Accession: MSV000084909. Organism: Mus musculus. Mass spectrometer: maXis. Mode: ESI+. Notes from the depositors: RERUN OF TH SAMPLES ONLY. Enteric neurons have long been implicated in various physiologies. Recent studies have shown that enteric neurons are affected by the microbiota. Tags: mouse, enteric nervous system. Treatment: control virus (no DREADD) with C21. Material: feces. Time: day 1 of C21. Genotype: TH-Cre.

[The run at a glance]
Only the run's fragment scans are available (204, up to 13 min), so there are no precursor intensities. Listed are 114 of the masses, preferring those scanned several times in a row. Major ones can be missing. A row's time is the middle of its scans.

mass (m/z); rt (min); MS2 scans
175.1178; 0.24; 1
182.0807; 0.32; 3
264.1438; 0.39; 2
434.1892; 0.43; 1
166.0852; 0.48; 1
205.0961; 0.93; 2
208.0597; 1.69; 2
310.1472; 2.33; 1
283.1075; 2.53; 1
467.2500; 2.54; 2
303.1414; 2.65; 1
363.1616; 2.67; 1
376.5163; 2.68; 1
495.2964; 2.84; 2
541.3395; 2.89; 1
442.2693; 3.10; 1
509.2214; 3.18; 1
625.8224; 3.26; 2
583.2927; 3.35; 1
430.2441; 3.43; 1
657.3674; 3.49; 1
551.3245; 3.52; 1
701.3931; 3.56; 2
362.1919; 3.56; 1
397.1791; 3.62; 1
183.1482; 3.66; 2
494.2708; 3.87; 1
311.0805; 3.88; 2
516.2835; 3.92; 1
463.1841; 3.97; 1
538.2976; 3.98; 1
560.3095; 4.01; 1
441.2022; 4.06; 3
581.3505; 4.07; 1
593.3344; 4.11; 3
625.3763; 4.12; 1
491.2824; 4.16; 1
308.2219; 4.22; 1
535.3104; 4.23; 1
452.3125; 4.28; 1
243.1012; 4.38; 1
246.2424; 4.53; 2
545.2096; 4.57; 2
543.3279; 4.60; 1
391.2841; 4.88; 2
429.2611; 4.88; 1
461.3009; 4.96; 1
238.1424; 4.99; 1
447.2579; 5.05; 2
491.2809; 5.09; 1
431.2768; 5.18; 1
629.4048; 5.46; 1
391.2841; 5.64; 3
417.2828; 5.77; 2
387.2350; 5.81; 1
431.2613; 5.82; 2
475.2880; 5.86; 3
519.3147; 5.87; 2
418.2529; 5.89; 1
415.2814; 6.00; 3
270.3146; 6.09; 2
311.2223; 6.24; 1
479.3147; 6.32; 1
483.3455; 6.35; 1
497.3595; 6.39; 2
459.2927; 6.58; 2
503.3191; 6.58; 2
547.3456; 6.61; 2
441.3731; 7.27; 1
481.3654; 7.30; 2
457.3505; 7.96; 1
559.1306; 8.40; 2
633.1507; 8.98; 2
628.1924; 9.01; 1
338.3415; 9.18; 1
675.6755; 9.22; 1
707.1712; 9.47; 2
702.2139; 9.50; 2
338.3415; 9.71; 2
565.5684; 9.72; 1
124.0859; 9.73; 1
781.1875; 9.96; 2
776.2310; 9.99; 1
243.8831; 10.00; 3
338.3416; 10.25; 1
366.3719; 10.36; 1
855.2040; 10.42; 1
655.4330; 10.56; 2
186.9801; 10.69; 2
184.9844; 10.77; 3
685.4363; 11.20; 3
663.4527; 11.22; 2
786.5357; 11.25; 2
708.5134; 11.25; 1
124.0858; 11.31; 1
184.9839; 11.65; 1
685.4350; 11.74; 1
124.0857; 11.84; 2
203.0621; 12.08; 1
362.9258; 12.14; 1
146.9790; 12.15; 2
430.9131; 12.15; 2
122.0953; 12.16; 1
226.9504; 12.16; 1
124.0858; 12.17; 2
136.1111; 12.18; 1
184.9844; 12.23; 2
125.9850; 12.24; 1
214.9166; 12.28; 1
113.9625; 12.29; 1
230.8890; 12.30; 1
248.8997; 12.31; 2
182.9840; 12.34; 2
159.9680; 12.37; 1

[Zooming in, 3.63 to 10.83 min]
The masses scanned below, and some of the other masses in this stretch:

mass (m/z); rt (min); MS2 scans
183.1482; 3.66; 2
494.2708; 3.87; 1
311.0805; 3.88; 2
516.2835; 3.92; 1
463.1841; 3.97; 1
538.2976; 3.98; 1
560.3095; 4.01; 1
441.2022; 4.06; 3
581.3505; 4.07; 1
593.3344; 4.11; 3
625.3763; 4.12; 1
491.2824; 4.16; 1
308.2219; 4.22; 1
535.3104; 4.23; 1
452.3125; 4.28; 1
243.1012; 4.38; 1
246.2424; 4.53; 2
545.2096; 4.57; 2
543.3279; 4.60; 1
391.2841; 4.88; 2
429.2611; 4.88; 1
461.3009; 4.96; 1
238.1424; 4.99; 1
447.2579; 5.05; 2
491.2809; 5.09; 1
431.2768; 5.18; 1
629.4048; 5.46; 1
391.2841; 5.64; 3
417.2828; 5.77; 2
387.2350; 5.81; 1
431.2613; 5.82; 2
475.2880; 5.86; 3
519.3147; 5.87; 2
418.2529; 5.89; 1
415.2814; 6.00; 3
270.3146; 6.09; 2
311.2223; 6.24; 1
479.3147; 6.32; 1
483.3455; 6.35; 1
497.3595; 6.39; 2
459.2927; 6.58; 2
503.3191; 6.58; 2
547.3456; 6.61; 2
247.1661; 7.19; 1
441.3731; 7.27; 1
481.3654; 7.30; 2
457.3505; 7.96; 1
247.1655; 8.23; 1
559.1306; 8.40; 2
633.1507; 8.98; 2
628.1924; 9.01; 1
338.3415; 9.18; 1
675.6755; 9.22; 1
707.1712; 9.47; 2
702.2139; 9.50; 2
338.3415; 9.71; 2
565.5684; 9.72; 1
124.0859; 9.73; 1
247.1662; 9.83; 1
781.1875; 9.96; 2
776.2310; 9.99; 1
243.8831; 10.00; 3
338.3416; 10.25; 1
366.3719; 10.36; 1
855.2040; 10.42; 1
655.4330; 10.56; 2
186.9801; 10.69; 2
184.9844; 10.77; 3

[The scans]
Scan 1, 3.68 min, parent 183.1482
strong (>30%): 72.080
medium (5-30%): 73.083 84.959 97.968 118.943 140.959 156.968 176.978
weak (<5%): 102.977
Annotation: Tentative composition C10H19N2O+.
Annotated peaks: 72.080 = C4H10N+

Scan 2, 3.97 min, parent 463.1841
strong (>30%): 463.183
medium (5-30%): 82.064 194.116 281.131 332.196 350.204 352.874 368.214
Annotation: Tentative composition C24H28N2NaO6+.
Annotated peaks: 82.064 = C5H8N+; 194.116 = C11H16NO2+; 281.131 = C22H17+; 332.196 = C21H27NNaO+; 463.183 = precursor

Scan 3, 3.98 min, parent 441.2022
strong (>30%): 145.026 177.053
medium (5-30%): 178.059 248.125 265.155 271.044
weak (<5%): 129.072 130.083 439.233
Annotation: [M+H]+ of C24H28N2O6; probably Diferuloyl putrescine, COc1cc(C=CC(=O)NCCCCNC(=O)C=Cc2ccc(O)c(OC)c2)ccc1O or a near isomer. This scan alone may not settle the call.
Annotated peaks: 177.053 = C10H9O3+
Ranked candidates for C24H28N2O6 [M+H]+: 0.40 Diferuloyl putrescine, COc1cc(C=CC(=O)NCCCCNC(=O)C=Cc2ccc(O)c(OC)c2)ccc1O; 0.03 COc1cc(C=CC(=O)N(CCCCN)C(=O)C=Cc2ccc(O)c(OC)c2)ccc1O; 0.57 other

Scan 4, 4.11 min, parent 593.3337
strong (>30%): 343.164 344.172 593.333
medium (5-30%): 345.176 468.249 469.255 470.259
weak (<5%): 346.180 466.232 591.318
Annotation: Ion C33H45N4O6+, likely [M+H]+ of C33H44N4O6; structure open. Class: Tetrapyrroles and derivatives.
Annotated peaks: 343.164 = C22H21N3O+•; 344.172 = C22H22N3O+; 468.249 = C31H34NO3+; 469.255 = C28H37O6+; 593.333 = precursor
Ranked candidates for C33H44N4O6 [M+H]+: 0.12 CCC1=C(C)C(=O)NC1CC1=NC(=Cc2[nH]c(CC3NC(=O)C(CC)C3C)c(C)c2CCC(=O)O)C(CCC(=O)O)=C1C (in silico); 0.04 CCC=C(C)C(Cc1[nH]c(C=C2N=C(CC3NC(=O)C(C)=C3CC)C(C)=C2CCC(=O)O)c(CCC(=O)O)c1C)NC=O; 0.84 other

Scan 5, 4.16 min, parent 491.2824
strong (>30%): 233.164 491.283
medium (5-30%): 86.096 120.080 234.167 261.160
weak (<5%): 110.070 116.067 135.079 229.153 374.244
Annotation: Small ions: 120.080 C8H10N+, 110.070 C5H8N3+, 86.096 C5H12N+. Often a marker: 120.080 (phenylalanine immonium), 86.096 (leucine or isoleucine immonium); isomers are possible. No confident formula. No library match.

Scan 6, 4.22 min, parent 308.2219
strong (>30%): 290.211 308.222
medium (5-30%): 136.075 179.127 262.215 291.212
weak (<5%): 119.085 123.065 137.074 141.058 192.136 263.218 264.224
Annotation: Precursor loses CH2O2 to 262.215. Small ions: 119.085 C9H11+. No confident formula. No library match.

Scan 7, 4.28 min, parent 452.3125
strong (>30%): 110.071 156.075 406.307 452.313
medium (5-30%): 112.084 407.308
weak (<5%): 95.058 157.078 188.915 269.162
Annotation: Small ions: 156.075 C6H10N3O2+, 110.071 C5H8N3+. Often a marker: 110.071 (histidine immonium); isomers are possible. No confident formula. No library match.

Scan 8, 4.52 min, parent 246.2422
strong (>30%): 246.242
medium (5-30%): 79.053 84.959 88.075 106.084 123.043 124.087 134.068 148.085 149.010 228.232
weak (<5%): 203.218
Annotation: Ion formula C14H32NO2+; adduct and structure open. This scan alone may not settle the call.

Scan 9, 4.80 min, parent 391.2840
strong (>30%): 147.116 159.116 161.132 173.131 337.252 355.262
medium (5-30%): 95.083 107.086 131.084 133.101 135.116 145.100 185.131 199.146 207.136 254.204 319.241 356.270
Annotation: Ion C24H39O4+, likely [M+H]+ of C24H38O4; structure open. Class: Steroids and steroid derivatives.
Annotated peaks: 131.084 = C10H11+; 133.101 = C10H13+; 135.116 = C10H15+; 145.100 = C11H13+; 147.116 = C11H15+; 159.116 = C12H15+; 161.132 = C12H17+; 173.131 = C13H17+; 185.131 = C14H17+; 199.146 = C15H19+; 207.136 = C13H19O2+
Ranked candidates: 0.16 CC(CCC(=O)O)C1CCC2C3CC(=O)C4CC(O)CCC4(C)C3CCC12C as [M+H]+; 0.06 3beta,7beta-Dihydroxychol-5-en-24-oic Acid, CC(CCC(=O)O)C1CCC2C3C(O)C=C4CC(O)CCC4(C)C3CCC12C as [M+H]+; 0.04 Muricholic acid, CC(CCC(=O)O)C1CCC2C3C(O)C(O)C4CC(O)CCC4(C)C3CCC12C as [M+H-H2O]+; 0.04 12alpha-hydroxy-3-oxo-5beta-cholan-24-oate, CC(CCC(=O)O)C1CCC2C3CCC4CC(=O)CCC4(C)C3CC(O)C12C as [M+H]+; 0.70 other

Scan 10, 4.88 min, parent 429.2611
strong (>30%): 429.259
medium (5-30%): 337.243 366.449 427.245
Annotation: Ion formula C24H38NaO5+; adduct and structure open. This scan alone may not settle the call.

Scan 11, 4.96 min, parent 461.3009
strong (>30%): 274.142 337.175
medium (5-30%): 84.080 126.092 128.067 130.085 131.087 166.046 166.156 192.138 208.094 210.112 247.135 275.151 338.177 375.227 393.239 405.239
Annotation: Small ions: 130.085 C6H12NO2+, 84.080 C5H10N+. Often a marker: 84.080 (lysine or pipecolate immonium); isomers are possible. No confident formula. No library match.

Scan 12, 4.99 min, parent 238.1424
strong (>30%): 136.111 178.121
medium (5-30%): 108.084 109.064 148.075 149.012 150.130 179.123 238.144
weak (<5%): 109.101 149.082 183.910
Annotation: Ion C13H20NO3+, likely [M+H]+ of C13H19NO3; structure open.
Annotated peaks: 109.064 = C7H9O+; 136.111 = C9H14N+; 148.075 = C9H10NO+ (loss of C4H10O2); 178.121 = C11H16NO+ (loss of C2H4O2); 238.144 = precursor

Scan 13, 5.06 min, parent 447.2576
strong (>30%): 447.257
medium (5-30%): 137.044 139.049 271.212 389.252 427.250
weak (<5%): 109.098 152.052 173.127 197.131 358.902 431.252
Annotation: Precursor loses HF to 427.250. Small ions: 173.127 C8H17N2O2+, 139.049 C6H7N2O2+. No confident formula. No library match.

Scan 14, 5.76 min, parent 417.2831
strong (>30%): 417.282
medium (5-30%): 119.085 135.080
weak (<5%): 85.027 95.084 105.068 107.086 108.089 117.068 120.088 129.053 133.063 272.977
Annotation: Small ions: 135.080 C9H11O+, 119.085 C9H11+. No confident formula. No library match.

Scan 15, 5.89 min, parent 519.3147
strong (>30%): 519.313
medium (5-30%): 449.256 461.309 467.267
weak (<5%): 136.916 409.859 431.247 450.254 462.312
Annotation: Tentative composition C24H48NaO10+. This scan alone may not settle the call.

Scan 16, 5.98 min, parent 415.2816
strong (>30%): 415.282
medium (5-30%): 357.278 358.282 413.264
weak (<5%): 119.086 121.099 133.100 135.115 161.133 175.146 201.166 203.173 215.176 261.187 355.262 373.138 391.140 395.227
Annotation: Small ions: 135.115 C10H15+, 133.100 C10H13+. No confident formula. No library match.

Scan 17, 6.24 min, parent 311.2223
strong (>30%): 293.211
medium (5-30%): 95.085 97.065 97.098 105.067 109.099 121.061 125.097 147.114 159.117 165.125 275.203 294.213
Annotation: Precursor loses H2O to 293.211. Small ions: 97.065 C6H9O+, 95.085 C7H11+. No confident formula. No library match.

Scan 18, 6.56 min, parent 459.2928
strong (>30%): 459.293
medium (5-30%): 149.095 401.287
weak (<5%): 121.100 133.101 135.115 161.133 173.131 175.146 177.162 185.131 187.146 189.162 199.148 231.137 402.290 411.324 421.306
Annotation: Small ions: 173.131 C13H17+, 149.095 C10H13O+, 135.115 C10H15+, 133.101 C10H13+, 121.100 C9H13+. No confident formula. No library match.

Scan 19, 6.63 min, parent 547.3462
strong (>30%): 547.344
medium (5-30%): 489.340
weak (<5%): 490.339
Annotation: Ion C26H52NaO10+, likely [M+Na]+ of C26H52O10; structure open.
Annotated peaks: 489.340 = C26H49O8+; 547.344 = precursor
Ranked candidates for C26H52O10 [M+Na]+: 0.46 CCCCCCCCCCOCCOCCOCCOCCOCCOCCOCCOCC(=O)O; 0.54 other

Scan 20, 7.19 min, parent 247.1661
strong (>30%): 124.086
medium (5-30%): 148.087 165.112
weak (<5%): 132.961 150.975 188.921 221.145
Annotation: Tentative composition C12H19N6+.
Annotated peaks: 124.086 = C6H10N3+; 148.087 = C8H10N3+ (loss of C4H9N3); 165.112 = C8H13N4+ (loss of C4H6N2)

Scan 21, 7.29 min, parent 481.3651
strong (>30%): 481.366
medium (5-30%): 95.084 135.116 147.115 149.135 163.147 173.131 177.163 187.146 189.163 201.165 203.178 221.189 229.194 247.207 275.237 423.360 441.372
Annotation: Small ions: 173.131 C13H17+, 163.147 C12H19+, 147.115 C11H15+, 135.116 C10H15+, 95.084 C7H11+. Formula candidates: C30H50NaO3+, score 0.16. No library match.

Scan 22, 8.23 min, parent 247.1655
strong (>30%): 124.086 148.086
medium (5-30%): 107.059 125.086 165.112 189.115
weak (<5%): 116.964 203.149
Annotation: Tentative composition C12H19N6+.
Annotated peaks: 107.059 = C6H7N2+; 124.086 = C6H10N3+; 148.086 = C8H10N3+ (loss of C4H9N3); 165.112 = C8H13N4+ (loss of C4H6N2)

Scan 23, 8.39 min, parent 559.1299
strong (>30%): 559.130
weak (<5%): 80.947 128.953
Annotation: Reads as siloxane background ion. This scan alone may not settle the call.

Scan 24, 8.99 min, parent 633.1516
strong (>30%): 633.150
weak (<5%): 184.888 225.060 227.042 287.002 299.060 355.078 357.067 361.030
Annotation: Reads as siloxane background ion. This scan alone may not settle the call.

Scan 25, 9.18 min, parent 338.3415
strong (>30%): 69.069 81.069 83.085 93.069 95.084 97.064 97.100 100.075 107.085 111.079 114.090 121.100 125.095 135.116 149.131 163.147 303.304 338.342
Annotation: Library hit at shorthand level: FA 22:1 amide | C22H43NO | [M+H]+. Double-bond position and branching are not determined. Class: fatty acid amide.
Annotated peaks: 69.069 = C5H9+; 81.069 = C6H9+; 83.085 = C6H11+; 93.069 = C7H9+; 95.084 = C7H11+; 97.064 = C6H9O+; 97.100 = C7H13+; 100.075 = C5H10NO+; 107.085 = C8H11+; 111.079 = C7H11O+; 114.090 = C6H12NO+; 121.100 = C9H13+; 125.095 = C8H13O+; 135.116 = C10H15+; 149.131 = C11H17+; 163.147 = C12H19+; 338.342 = precursor

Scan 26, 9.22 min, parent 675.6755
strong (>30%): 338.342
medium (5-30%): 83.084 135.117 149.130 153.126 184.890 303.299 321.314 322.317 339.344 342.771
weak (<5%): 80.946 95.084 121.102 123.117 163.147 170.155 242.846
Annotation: Appears at about the same time as scan 25, and together they fit one molecule, C22H43NO, as [M+H]+ there and [2M+H]+ here. The ion is then C44H87N2O2+.

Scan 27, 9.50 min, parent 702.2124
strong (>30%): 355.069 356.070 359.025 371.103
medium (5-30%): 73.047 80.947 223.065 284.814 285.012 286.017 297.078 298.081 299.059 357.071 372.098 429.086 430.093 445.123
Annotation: Reads as siloxane background ion.

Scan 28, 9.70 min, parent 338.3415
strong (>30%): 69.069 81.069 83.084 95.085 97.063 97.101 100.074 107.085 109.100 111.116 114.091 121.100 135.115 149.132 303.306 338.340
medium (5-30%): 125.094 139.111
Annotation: Ion C22H44NO+, likely [M+H]+ of C22H43NO; structure open.
Annotated peaks: 69.069 = C5H9+; 81.069 = C6H9+; 83.084 = C6H11+; 95.085 = C7H11+; 97.101 = C7H13+; 100.074 = C5H10NO+; 107.085 = C8H11+; 109.100 = C8H13+; 111.116 = C8H15+; 114.091 = C6H12NO+; 121.100 = C9H13+; 125.094 = C8H13O+; 135.115 = C10H15+; 139.111 = C9H15O+; 149.132 = C11H17+; 338.340 = precursor

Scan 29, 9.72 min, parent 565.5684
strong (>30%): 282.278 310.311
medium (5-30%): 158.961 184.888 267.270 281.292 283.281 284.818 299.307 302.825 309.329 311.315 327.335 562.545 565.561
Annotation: Tentative composition C36H73N2O2+. The call may need more than this one scan.

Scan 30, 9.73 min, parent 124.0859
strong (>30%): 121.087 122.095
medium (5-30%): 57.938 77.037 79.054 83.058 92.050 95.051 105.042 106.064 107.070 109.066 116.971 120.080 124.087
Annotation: Small ions: 79.054 C6H7+. No confident formula. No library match.

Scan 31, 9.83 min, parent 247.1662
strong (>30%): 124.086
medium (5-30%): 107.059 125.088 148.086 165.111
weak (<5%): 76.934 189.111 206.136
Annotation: Tentative composition C12H19N6+.
Annotated peaks: 107.059 = C6H7N2+; 124.086 = C6H10N3+; 148.086 = C8H10N3+ (loss of C4H9N3)

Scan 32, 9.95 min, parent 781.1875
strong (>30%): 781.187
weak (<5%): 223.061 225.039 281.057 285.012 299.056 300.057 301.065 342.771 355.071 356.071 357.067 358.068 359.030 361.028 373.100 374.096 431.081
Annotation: Reads as siloxane background ion.

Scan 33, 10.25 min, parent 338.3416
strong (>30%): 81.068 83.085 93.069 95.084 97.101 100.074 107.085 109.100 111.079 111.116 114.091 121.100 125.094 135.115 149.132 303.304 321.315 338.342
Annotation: Formula candidates: C22H44NO+, score 0.87. If right, neutral C22H43NO, [M+H]+. Assuming C22H44NO+: fragments: 149.132 C11H17+, 135.115 C10H15+, 121.100 C9H13+, 114.091 C6H12NO+, 111.116 C8H15+, 111.079 C7H11O+, 109.100 C8H13+, 107.085 C8H11+, 97.101 C7H13+, 95.084 C7H11+, 93.069 C7H9+, 83.085 C6H11+. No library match.

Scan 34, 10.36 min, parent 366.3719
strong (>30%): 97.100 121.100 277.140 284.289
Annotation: Tentative composition C24H48NO+. This scan alone may not settle the call.
Annotated peaks: 97.100 = C7H13+; 121.100 = C9H13+

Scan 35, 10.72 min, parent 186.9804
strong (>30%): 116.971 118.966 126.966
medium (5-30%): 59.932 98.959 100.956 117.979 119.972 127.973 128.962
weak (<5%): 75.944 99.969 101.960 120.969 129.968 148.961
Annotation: Reads as inorganic or metal-containing ion.

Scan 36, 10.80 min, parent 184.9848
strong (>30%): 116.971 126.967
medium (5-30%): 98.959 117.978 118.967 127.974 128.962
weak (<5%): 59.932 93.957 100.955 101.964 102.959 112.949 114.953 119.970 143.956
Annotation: Reads as inorganic or metal-containing ion.

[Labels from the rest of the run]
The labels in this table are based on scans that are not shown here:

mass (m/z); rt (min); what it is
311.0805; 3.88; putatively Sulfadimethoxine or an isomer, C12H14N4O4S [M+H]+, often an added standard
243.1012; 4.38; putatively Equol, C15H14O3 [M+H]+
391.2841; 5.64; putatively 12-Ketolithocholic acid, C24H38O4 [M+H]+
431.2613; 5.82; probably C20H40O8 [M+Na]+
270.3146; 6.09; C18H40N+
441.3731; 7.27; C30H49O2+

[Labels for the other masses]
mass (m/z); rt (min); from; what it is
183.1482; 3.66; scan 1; tentatively C10H19N2O+
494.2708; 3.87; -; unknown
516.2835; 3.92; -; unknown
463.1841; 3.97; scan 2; tentatively C24H28N2NaO6+
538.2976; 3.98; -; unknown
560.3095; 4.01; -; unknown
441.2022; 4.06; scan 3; likely Diferuloyl putrescine or an isomer, C24H28N2O6 [M+H]+
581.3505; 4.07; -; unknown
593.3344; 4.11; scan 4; probably C33H44N4O6 [M+H]+
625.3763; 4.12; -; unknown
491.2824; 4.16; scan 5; unknown
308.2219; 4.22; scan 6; unknown
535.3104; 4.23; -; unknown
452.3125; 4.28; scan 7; unknown
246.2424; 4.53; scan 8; probably C14H32NO2+
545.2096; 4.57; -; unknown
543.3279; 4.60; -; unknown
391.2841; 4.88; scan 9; probably C24H38O4 [M+H]+
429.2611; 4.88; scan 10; probably C24H38NaO5+
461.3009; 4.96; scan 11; unknown
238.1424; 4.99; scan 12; probably C13H19NO3 [M+H]+
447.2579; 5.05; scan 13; unknown
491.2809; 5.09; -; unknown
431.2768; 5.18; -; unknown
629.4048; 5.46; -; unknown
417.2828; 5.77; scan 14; unknown
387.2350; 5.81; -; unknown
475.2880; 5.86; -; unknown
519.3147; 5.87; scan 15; tentatively C24H48NaO10+
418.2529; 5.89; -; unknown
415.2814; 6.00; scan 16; unknown
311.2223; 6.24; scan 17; unknown
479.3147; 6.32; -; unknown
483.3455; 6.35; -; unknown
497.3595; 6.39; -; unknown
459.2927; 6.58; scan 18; unknown
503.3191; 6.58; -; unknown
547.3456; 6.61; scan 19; probably C26H52O10 [M+Na]+
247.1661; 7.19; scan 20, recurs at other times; tentatively C12H19N6+ (perhaps background, or a peak's tail)
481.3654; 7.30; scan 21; unknown
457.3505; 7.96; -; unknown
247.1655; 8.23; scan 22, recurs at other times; tentatively C12H19N6+ (perhaps background, or a peak's tail)
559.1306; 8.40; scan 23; probably a siloxane background ion
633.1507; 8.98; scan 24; probably a siloxane background ion
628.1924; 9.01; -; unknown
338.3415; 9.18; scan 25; putatively FA 22:1 amide, C22H43NO [M+H]+, usually a lab contaminant
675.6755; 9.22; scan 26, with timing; probably [2M+H]+ of the molecule that gives 338.3415 (putatively FA 22:1 amide), usually a lab contaminant
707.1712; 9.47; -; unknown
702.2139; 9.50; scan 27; probably a siloxane background ion
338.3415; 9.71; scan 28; probably C22H43NO [M+H]+
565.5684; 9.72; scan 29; tentatively C36H73N2O2+
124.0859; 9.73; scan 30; unknown
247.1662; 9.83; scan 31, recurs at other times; tentatively C12H19N6+ (perhaps background, or a peak's tail)
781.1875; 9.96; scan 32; probably a siloxane background ion
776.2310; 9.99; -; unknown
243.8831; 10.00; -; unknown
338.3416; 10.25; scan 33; unknown
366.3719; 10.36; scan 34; tentatively C24H48NO+
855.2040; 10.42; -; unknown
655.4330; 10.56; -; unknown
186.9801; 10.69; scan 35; probably an inorganic or metal-containing ion
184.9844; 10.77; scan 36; probably an inorganic or metal-containing ion

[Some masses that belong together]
- At 9.18 min, 2 masses probably come from one molecule, putatively FA 22:1 amide (C22H43NO), usually a lab contaminant: 338.3415 [M+H]+ and 675.6755 [2M+H]+.